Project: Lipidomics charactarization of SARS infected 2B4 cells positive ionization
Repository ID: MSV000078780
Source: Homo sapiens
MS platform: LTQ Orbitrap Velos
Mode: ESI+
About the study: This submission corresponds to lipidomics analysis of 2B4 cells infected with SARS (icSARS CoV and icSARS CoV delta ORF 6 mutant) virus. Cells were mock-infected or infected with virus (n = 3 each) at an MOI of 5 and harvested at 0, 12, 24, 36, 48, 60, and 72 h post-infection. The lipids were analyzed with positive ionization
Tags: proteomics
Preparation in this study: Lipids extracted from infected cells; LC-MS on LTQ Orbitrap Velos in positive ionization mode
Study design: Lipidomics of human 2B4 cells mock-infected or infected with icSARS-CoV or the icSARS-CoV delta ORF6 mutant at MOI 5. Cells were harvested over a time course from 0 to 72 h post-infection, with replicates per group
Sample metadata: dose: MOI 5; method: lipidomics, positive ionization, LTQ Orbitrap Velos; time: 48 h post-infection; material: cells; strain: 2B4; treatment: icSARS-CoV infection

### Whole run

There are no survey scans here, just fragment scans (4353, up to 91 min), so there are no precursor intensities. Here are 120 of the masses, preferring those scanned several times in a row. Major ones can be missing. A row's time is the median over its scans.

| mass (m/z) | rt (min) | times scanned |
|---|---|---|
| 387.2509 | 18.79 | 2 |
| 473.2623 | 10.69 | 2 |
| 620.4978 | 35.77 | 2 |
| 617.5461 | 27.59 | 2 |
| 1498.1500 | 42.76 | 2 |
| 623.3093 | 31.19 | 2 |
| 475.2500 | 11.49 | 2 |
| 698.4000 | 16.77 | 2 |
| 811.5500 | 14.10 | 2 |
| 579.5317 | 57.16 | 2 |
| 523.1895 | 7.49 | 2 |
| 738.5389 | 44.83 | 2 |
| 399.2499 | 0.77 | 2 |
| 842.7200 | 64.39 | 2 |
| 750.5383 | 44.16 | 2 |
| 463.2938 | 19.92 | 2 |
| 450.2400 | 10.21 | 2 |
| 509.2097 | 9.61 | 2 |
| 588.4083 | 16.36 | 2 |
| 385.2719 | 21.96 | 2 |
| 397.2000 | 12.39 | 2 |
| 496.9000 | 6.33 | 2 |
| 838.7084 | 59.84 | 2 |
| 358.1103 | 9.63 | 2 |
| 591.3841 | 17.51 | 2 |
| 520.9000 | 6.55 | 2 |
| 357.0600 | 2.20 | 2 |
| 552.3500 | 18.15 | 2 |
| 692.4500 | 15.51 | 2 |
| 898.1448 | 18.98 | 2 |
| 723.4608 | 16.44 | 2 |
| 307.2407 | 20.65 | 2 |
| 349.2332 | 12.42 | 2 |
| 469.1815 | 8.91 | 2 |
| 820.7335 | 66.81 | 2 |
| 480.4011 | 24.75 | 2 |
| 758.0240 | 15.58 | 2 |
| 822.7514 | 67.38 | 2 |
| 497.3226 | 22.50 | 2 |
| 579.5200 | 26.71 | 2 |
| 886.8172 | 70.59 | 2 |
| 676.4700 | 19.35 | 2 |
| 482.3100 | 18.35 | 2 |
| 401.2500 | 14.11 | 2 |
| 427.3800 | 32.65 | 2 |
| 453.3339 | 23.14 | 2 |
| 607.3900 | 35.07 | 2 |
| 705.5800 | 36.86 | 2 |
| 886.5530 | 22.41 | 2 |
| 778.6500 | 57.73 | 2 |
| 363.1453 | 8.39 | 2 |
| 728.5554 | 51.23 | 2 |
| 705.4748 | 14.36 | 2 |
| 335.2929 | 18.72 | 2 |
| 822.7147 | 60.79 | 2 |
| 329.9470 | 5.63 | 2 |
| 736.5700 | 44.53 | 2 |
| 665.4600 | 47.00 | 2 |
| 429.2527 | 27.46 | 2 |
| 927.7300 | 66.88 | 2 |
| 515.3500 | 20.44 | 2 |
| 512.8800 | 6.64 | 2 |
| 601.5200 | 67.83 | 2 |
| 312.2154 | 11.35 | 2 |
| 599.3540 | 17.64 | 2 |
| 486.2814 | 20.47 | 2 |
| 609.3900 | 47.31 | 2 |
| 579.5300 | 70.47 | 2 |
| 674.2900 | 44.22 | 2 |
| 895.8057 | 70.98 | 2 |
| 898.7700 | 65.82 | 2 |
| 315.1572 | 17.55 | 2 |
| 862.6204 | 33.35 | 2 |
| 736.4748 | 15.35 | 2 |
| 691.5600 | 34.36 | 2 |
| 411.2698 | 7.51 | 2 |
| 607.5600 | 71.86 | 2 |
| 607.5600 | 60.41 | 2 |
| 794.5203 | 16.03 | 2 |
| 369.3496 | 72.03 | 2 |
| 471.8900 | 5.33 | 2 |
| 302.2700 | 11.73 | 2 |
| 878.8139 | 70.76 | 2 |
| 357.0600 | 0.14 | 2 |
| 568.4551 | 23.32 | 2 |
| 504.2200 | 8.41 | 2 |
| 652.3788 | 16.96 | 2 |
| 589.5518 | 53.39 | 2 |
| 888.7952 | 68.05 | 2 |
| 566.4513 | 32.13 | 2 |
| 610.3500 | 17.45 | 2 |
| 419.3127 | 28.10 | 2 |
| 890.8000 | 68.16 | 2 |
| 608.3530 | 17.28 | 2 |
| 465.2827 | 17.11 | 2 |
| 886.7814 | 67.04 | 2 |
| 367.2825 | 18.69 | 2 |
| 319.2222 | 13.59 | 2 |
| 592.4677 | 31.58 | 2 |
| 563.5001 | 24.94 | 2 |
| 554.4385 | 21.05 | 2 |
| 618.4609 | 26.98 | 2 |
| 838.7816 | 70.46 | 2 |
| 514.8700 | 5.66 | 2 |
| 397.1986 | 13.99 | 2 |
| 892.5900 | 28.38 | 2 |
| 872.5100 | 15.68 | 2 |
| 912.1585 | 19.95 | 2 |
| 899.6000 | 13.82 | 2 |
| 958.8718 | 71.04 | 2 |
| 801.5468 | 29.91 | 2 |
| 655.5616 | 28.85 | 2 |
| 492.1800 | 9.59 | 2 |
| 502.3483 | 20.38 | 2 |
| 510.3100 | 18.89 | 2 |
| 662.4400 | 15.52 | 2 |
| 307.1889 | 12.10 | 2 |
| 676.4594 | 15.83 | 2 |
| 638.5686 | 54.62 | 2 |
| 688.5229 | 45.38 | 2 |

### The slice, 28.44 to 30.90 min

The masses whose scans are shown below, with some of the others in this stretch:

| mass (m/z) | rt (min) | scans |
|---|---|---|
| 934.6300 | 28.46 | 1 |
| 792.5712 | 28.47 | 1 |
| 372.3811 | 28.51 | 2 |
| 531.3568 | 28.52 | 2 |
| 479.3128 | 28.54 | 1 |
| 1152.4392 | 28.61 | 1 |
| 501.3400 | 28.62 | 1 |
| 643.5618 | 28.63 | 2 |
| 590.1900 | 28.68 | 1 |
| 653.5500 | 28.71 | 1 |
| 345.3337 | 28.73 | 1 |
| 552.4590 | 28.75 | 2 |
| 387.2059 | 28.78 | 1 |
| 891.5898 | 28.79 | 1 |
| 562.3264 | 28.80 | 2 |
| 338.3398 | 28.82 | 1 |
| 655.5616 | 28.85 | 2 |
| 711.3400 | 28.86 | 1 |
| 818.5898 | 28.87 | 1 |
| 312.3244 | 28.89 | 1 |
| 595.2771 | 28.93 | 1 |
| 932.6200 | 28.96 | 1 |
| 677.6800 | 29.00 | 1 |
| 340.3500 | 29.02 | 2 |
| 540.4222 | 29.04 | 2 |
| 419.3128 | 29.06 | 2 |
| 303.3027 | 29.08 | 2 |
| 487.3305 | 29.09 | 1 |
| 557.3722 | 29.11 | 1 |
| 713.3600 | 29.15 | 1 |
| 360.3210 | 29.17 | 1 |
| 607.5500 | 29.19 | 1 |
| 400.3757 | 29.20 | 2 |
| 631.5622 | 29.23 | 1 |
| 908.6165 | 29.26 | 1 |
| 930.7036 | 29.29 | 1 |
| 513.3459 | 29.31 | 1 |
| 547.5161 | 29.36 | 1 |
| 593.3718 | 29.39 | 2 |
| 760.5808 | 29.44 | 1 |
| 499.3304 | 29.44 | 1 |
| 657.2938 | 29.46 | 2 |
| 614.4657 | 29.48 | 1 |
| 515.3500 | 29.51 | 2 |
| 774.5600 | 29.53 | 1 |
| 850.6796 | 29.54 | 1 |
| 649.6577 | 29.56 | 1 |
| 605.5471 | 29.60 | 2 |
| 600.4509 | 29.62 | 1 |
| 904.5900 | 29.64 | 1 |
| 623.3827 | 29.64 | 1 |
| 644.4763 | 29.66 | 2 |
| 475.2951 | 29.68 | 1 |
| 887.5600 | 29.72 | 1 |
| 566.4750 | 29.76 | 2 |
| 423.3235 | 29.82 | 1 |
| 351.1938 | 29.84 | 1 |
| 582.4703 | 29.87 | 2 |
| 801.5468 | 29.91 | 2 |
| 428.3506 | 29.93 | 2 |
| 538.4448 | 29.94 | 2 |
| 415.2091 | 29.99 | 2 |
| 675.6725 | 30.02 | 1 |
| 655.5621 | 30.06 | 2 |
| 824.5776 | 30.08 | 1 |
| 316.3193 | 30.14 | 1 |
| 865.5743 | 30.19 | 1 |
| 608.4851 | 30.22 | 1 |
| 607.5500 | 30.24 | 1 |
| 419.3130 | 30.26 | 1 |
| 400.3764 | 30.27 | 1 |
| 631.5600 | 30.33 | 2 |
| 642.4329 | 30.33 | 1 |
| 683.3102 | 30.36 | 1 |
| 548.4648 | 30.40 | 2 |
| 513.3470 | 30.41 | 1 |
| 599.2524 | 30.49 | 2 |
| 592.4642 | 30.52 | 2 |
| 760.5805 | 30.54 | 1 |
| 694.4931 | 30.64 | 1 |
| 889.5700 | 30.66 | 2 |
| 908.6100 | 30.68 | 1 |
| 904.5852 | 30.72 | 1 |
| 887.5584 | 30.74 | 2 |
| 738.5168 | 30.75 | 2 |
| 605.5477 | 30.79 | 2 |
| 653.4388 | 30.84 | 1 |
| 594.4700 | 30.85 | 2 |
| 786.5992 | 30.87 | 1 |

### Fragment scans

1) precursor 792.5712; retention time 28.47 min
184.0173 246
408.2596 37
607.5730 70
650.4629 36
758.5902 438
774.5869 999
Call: Ion formula probably C42H83NO10P+. Much of the strong signal is not assigned to this ion.

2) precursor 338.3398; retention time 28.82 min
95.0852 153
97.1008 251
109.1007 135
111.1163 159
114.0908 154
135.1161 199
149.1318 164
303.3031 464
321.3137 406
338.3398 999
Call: C22H44NO+; most likely C22H43NO as [M+H]+. No structure assigned. Class: Fatty Acyls.
Peaks:
- 338.3398 = C22H44NO+ (precursor)
- 321.3137 = C22H41O+ (NH3 lost)
- 303.3031 = C22H39+ (H2O + NH3 lost)
- 149.1318 = C11H17+
- 135.1161 = C10H15+
- 114.0908 = C6H12NO+
- 111.1163 = C8H15+
- 109.1007 = C8H13+
- 97.1008 = C7H13+
- 95.0852 = C7H11+

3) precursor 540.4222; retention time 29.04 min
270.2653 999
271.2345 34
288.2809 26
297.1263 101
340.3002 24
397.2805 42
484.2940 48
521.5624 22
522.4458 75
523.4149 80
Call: Ion formula probably C31H58NO6+. This scan alone may not settle the call. Much of the strong signal is not assigned to this ion.

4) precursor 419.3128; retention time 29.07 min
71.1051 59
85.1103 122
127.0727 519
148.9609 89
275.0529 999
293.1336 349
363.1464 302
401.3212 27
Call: Ion formula probably C26H43O4+. This scan alone may not settle the call. Much of the strong signal is not assigned to this ion.

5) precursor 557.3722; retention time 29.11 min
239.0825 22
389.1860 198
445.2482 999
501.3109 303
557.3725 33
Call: Mass differences fit C4H8 to 501.3109. Tentative formulas, best first: C34H54O4P+ 0.42. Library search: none.

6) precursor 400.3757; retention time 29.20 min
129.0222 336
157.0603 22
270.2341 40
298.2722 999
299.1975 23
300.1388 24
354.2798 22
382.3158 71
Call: Ion formula probably C24H50NO3+.
Peaks:
- 298.2722 = C18H36NO2+

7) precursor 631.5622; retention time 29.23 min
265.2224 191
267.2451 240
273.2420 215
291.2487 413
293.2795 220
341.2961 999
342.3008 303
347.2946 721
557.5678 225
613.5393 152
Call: The ion is C41H75O4+. This scan alone may not settle the call.

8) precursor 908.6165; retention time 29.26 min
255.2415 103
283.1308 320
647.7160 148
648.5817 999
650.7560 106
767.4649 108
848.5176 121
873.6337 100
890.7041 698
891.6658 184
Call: Ion formula probably C47H91NO13P+.

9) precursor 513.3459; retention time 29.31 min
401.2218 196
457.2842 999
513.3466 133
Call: Ion formula probably C32H50O3P+.
Possible structures for C32H49O3P [M+H]+ (probability):
- CC(C)COp1oc2c(C(C)(C)C)cc(C(C)(C)C)cc2c2cc(C(C)(C)C)cc(C(C)(C)C)c2o1 12%
- CCCCOp1oc2c(C(C)(C)C)cc(C(C)(C)C)cc2c2cc(C(C)(C)C)cc(C(C)(C)C)c2o1 (in silico) 8%
- CC(C)COp1oc2c(CC(C)C)cc(CC(C)C)cc2c2cc(CC(C)C)cc(CC(C)C)c2o1 4%
- not listed 76%
Peaks:
- 513.3466 = C32H50O3P+ (precursor)
- 457.2842 = C28H42O3P+ (C4H8 lost)
- 401.2218 = C24H34O3P+

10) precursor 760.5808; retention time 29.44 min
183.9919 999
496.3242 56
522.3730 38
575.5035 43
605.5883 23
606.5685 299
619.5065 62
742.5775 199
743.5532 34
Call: C42H83NO8P+; most likely C42H82NO8P as [M+H]+. No structure assigned. Class: Glycerophospholipids.
Peaks:
- 183.9919 = C7H5O4P+•

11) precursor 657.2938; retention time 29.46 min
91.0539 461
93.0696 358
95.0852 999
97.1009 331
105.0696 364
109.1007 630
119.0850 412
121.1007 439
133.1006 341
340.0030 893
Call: By mass alone: 133.1006 C10H13+, 121.1007 C9H13+, 119.0850 C9H11+, 109.1007 C8H13+, 105.0696 C8H9+, 97.1009 C7H13+, 95.0852 C7H11+, 93.0696 C7H9+, 91.0539 C7H7+. Commonly read as 91.0539 (benzyl or tropylium), though other structures fit. Formula: undetermined. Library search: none.

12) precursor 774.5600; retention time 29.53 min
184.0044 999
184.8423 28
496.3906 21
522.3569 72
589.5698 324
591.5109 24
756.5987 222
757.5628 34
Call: Ion formula probably C42H81NO9P+. This scan alone may not settle the call.

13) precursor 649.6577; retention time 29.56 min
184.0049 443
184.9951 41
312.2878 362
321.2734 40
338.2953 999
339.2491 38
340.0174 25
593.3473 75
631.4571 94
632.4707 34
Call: Ion formula probably C42H85N2O2+. This scan alone may not settle the call.

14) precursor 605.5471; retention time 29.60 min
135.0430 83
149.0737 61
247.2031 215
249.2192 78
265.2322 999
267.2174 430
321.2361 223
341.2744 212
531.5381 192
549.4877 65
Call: The ion is C39H73O4+. This scan alone may not settle the call.

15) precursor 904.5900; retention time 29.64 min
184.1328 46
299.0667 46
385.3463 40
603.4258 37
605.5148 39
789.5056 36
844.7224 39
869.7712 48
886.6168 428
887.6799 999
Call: Ion formula probably C47H87NO13P+. This ion alone may not settle the call. Much of the strong signal is not assigned to this ion.

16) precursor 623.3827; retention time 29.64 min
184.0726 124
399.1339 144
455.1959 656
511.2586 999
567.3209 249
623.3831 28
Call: Mass differences fit C4H8 to 567.3209. Tentative formulas, best first: C38H56O5P+ 0.35. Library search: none.

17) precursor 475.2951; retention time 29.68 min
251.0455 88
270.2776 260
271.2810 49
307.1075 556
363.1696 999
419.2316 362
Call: C28H44O4P+; most likely C28H43O4P as [M+H]+. No structure assigned.
Possible structures for C28H43O4P [M+H]+ (probability):
- bis(2,4-ditert-butylphenyl) hydrogen phosphate, CC(C)(C)c1ccc(OP(=O)(O)Oc2ccc(C(C)(C)C)cc2C(C)(C)C)c(C(C)(C)C)c1 35%
- bis(3,5-ditert-butyl-4-hydroxyphenyl)phosphinic acid, CC(C)(C)c1cc(P(=O)(O)c2cc(C(C)(C)C)c(O)c(C(C)(C)C)c2)cc(C(C)(C)C)c1O 6%
- CC(C)(C)c1cc(-c2cc(C(C)(C)C)cc(C(C)(C)C)c2OP(O)O)c(O)c(C(C)(C)C)c1 5%
- bis(3,5-ditert-butylphenyl) hydrogen phosphate, CC(C)(C)c1cc(OP(=O)(O)Oc2cc(C(C)(C)C)cc(C(C)(C)C)c2)cc(C(C)(C)C)c1 5%
- CC(C)(C)c1cc(OPOc2cc(C(C)(C)C)c(O)c(C(C)(C)C)c2)cc(C(C)(C)C)c1O (in silico) 4%
- not listed 45%
Peaks:
- 419.2316 = C24H36O4P+ (C4H8 lost)
- 363.1696 = C20H28O4P+
- 307.1075 = C16H20O4P+
- 251.0455 = C12H12O4P+

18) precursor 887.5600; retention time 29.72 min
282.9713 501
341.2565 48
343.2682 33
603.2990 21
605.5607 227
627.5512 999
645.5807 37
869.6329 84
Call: C47H84O13P+; most likely C47H83O13P as [M+H]+. No structure assigned. This scan alone may not settle the call.
Peaks:
- 627.5512 = C38H75O6+

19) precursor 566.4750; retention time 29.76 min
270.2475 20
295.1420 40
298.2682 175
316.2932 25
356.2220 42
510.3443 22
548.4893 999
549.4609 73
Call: Ion formula probably C34H64NO5+. This scan alone may not settle the call.

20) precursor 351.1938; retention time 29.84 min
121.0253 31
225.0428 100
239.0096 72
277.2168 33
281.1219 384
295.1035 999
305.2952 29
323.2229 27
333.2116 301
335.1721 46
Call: The ion is C23H27O3+. This scan alone may not settle the call. Much of the strong signal is not assigned to this ion.

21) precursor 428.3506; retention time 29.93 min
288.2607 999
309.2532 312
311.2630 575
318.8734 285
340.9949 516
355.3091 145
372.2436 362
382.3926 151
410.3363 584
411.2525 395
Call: Ion formula probably C28H46NO2+. This scan alone may not settle the call. Much of the strong signal is not assigned to this ion.

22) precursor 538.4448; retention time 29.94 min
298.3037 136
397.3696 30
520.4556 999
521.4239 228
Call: Ion formula probably C32H60NO5+. This scan alone may not settle the call. Much of the strong signal is not assigned to this ion.

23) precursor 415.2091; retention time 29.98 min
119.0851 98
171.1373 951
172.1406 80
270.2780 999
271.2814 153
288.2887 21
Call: By mass alone: 171.1373 C10H19O2+, 119.0851 C9H11+. Formula: undetermined. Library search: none.

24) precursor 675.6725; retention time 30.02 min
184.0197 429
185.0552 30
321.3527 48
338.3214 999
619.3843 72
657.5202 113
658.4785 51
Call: Ion formula probably C44H87N2O2+. This scan alone may not settle the call. Much of the strong signal is not assigned to this ion.

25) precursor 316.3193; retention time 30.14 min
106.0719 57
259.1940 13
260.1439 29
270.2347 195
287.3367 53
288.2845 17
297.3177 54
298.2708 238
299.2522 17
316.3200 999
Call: Ion formula probably C19H42NO2+.

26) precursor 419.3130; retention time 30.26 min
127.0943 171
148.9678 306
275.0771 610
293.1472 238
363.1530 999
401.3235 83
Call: The ion is C26H43O4+. This scan alone may not settle the call. Much of the strong signal is not assigned to this ion.

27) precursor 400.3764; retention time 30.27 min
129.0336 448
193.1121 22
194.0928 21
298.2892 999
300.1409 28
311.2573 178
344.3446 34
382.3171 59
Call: Ion formula probably C24H50NO3+. This scan alone may not settle the call.

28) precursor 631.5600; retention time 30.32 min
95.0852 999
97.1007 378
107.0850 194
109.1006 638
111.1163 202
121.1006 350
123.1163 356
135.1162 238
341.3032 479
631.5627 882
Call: C41H75O4+; most likely C41H76O5 as [M+H-H2O]+. No structure assigned. Class: Glycerolipids.
Peaks:
- 631.5627 = C41H75O4+ (precursor)
- 341.3032 = C21H41O3+
- 135.1162 = C10H15+
- 123.1163 = C9H15+
- 121.1006 = C9H13+
- 111.1163 = C8H15+
- 109.1006 = C8H13+
- 107.0850 = C8H11+
- 97.1007 = C7H13+
- 95.0852 = C7H11+

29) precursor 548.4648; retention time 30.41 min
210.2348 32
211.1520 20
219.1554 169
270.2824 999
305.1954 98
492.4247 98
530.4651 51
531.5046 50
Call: Ion formula probably C34H62NO4+. This scan alone may not settle the call. Much of the strong signal is not assigned to this ion.

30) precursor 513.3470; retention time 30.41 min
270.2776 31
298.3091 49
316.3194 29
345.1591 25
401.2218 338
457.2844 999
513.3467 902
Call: Ion formula probably C32H50O3P+.
Possible structures for C32H49O3P [M+H]+ (probability):
- CC(C)COp1oc2c(C(C)(C)C)cc(C(C)(C)C)cc2c2cc(C(C)(C)C)cc(C(C)(C)C)c2o1 12%
- CCCCOp1oc2c(C(C)(C)C)cc(C(C)(C)C)cc2c2cc(C(C)(C)C)cc(C(C)(C)C)c2o1 (in silico) 8%
- CC(C)COp1oc2c(CC(C)C)cc(CC(C)C)cc2c2cc(CC(C)C)cc(CC(C)C)c2o1 4%
- not listed 76%
Peaks:
- 513.3467 = C32H50O3P+ (precursor)
- 457.2844 = C28H42O3P+ (C4H8 lost)
- 401.2218 = C24H34O3P+

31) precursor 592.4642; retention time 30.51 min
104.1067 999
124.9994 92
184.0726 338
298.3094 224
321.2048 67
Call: C32H67NO6P+; most likely C32H66NO6P as [M+H]+. No structure assigned. Class: Glycerophospholipids.
Peaks:
- 298.3094 = C19H40NO+
- 184.0726 = C5H15NO4P+
- 124.9994 = C2H6O4P+
- 104.1067 = C5H14NO+

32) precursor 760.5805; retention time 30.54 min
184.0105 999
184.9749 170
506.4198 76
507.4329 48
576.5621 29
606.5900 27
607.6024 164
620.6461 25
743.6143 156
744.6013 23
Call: The ion is C42H83NO8P+. This scan alone may not settle the call.

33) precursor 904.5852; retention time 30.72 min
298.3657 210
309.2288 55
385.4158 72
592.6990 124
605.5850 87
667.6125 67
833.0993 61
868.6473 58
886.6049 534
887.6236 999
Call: Ion formula probably C47H87NO13P+. Much of the strong signal is not assigned to this ion.

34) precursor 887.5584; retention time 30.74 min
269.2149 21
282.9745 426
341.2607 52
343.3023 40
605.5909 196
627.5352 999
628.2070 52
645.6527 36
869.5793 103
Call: The ion is C45H85NaO13P+. This scan alone may not settle the call.

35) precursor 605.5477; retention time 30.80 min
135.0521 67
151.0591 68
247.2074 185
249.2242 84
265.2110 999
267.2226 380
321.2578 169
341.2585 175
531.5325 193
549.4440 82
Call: Ion formula probably C39H73O4+.

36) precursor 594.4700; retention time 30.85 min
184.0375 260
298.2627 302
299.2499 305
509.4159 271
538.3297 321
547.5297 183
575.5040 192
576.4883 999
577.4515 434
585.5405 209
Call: Ion formula probably C35H64NO6+.

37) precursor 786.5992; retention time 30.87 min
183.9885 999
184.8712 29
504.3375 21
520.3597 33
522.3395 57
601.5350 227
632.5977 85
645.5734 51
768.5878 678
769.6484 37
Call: Ion formula probably C44H85NO8P+. This scan alone may not settle the call.

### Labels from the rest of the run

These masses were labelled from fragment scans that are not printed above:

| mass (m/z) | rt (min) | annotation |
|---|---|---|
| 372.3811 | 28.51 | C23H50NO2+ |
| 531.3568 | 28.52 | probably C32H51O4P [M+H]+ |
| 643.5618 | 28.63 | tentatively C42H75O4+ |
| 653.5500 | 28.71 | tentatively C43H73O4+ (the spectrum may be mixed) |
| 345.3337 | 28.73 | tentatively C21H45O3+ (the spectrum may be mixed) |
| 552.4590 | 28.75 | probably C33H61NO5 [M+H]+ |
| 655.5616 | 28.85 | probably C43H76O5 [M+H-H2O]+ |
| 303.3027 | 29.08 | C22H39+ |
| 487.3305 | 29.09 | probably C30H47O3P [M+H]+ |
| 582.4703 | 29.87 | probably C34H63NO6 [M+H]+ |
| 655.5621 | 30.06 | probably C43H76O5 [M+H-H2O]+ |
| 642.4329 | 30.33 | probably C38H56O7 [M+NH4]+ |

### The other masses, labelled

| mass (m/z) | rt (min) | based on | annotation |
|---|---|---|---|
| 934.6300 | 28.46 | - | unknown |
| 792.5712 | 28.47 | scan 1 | tentatively C42H83NO10P+ (the spectrum may be mixed) |
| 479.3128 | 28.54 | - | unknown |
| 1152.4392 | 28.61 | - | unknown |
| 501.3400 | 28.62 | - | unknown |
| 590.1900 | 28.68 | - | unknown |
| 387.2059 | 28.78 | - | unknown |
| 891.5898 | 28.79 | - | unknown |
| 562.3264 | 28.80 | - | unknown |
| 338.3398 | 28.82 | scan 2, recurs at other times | probably C22H43NO [M+H]+ (perhaps background, or a peak's tail) |
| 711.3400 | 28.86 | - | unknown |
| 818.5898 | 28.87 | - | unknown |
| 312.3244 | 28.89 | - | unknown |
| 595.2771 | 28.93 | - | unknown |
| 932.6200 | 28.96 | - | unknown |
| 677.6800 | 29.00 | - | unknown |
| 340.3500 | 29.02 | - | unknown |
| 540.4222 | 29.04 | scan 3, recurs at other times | tentatively C31H58NO6+ (the spectrum may be mixed) (perhaps background, or a peak's tail) |
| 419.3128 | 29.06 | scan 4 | tentatively C26H43O4+ (the spectrum may be mixed) |
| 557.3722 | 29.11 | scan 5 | unknown |
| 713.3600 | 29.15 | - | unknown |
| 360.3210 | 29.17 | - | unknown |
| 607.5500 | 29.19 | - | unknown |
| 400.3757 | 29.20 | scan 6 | tentatively C24H50NO3+ |
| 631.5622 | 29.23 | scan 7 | probably C41H75O4+ |
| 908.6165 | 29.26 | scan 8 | tentatively C47H91NO13P+ |
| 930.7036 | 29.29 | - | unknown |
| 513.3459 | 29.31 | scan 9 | tentatively C32H50O3P+ |
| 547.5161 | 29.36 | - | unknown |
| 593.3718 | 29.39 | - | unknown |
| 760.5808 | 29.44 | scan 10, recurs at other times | probably C42H82NO8P [M+H]+ (perhaps background, or a peak's tail) |
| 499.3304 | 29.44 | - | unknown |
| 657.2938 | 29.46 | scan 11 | unknown |
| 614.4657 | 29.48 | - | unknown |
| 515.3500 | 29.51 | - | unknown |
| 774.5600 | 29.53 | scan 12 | tentatively C42H81NO9P+ |
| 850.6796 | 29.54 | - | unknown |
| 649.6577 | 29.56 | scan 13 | tentatively C42H85N2O2+ |
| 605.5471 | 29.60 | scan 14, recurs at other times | probably C39H73O4+ (perhaps background, or a peak's tail) |
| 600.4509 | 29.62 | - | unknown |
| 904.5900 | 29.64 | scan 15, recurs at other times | tentatively C47H87NO13P+ (the spectrum may be mixed) (perhaps background, or a peak's tail) |
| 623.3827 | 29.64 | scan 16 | unknown |
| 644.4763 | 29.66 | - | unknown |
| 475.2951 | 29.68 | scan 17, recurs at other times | probably C28H43O4P [M+H]+ (perhaps background, or a peak's tail) |
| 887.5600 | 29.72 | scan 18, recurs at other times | probably C47H83O13P [M+H]+ (perhaps background, or a peak's tail) |
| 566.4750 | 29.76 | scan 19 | tentatively C34H64NO5+ |
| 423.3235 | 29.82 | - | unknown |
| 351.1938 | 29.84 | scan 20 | probably C23H27O3+ (the spectrum may be mixed) |
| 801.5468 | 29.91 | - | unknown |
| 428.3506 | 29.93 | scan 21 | tentatively C28H46NO2+ (the spectrum may be mixed) |
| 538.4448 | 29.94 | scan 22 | tentatively C32H60NO5+ (the spectrum may be mixed) |
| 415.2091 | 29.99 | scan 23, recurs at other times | unknown (perhaps background, or a peak's tail) |
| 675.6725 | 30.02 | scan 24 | tentatively C44H87N2O2+ (the spectrum may be mixed) |
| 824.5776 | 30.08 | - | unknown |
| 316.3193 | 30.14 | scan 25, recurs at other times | tentatively C19H42NO2+ (perhaps background, or a peak's tail) |
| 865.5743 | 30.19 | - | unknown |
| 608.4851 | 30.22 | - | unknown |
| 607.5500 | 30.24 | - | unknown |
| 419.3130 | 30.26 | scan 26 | probably C26H43O4+ (the spectrum may be mixed) |
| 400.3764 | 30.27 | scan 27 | tentatively C24H50NO3+ |
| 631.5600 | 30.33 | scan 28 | probably C41H76O5 [M+H-H2O]+ |
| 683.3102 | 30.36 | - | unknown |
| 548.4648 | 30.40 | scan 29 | tentatively C34H62NO4+ (the spectrum may be mixed) |
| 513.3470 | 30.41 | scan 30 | tentatively C32H50O3P+ |
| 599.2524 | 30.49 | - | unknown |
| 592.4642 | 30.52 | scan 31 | probably C32H66NO6P [M+H]+ |
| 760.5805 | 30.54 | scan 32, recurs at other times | probably C42H83NO8P+ (perhaps background, or a peak's tail) |
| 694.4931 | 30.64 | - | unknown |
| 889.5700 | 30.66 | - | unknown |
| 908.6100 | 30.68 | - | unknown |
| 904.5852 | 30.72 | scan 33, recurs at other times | tentatively C47H87NO13P+ (the spectrum may be mixed) (perhaps background, or a peak's tail) |
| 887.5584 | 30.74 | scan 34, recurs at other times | probably C45H85NaO13P+ (perhaps background, or a peak's tail) |
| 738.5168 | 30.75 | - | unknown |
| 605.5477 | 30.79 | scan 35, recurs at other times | tentatively C39H73O4+ (perhaps background, or a peak's tail) |
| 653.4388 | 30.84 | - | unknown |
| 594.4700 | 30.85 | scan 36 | tentatively C35H64NO6+ |
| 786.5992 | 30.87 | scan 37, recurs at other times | tentatively C44H85NO8P+ (perhaps background, or a peak's tail) |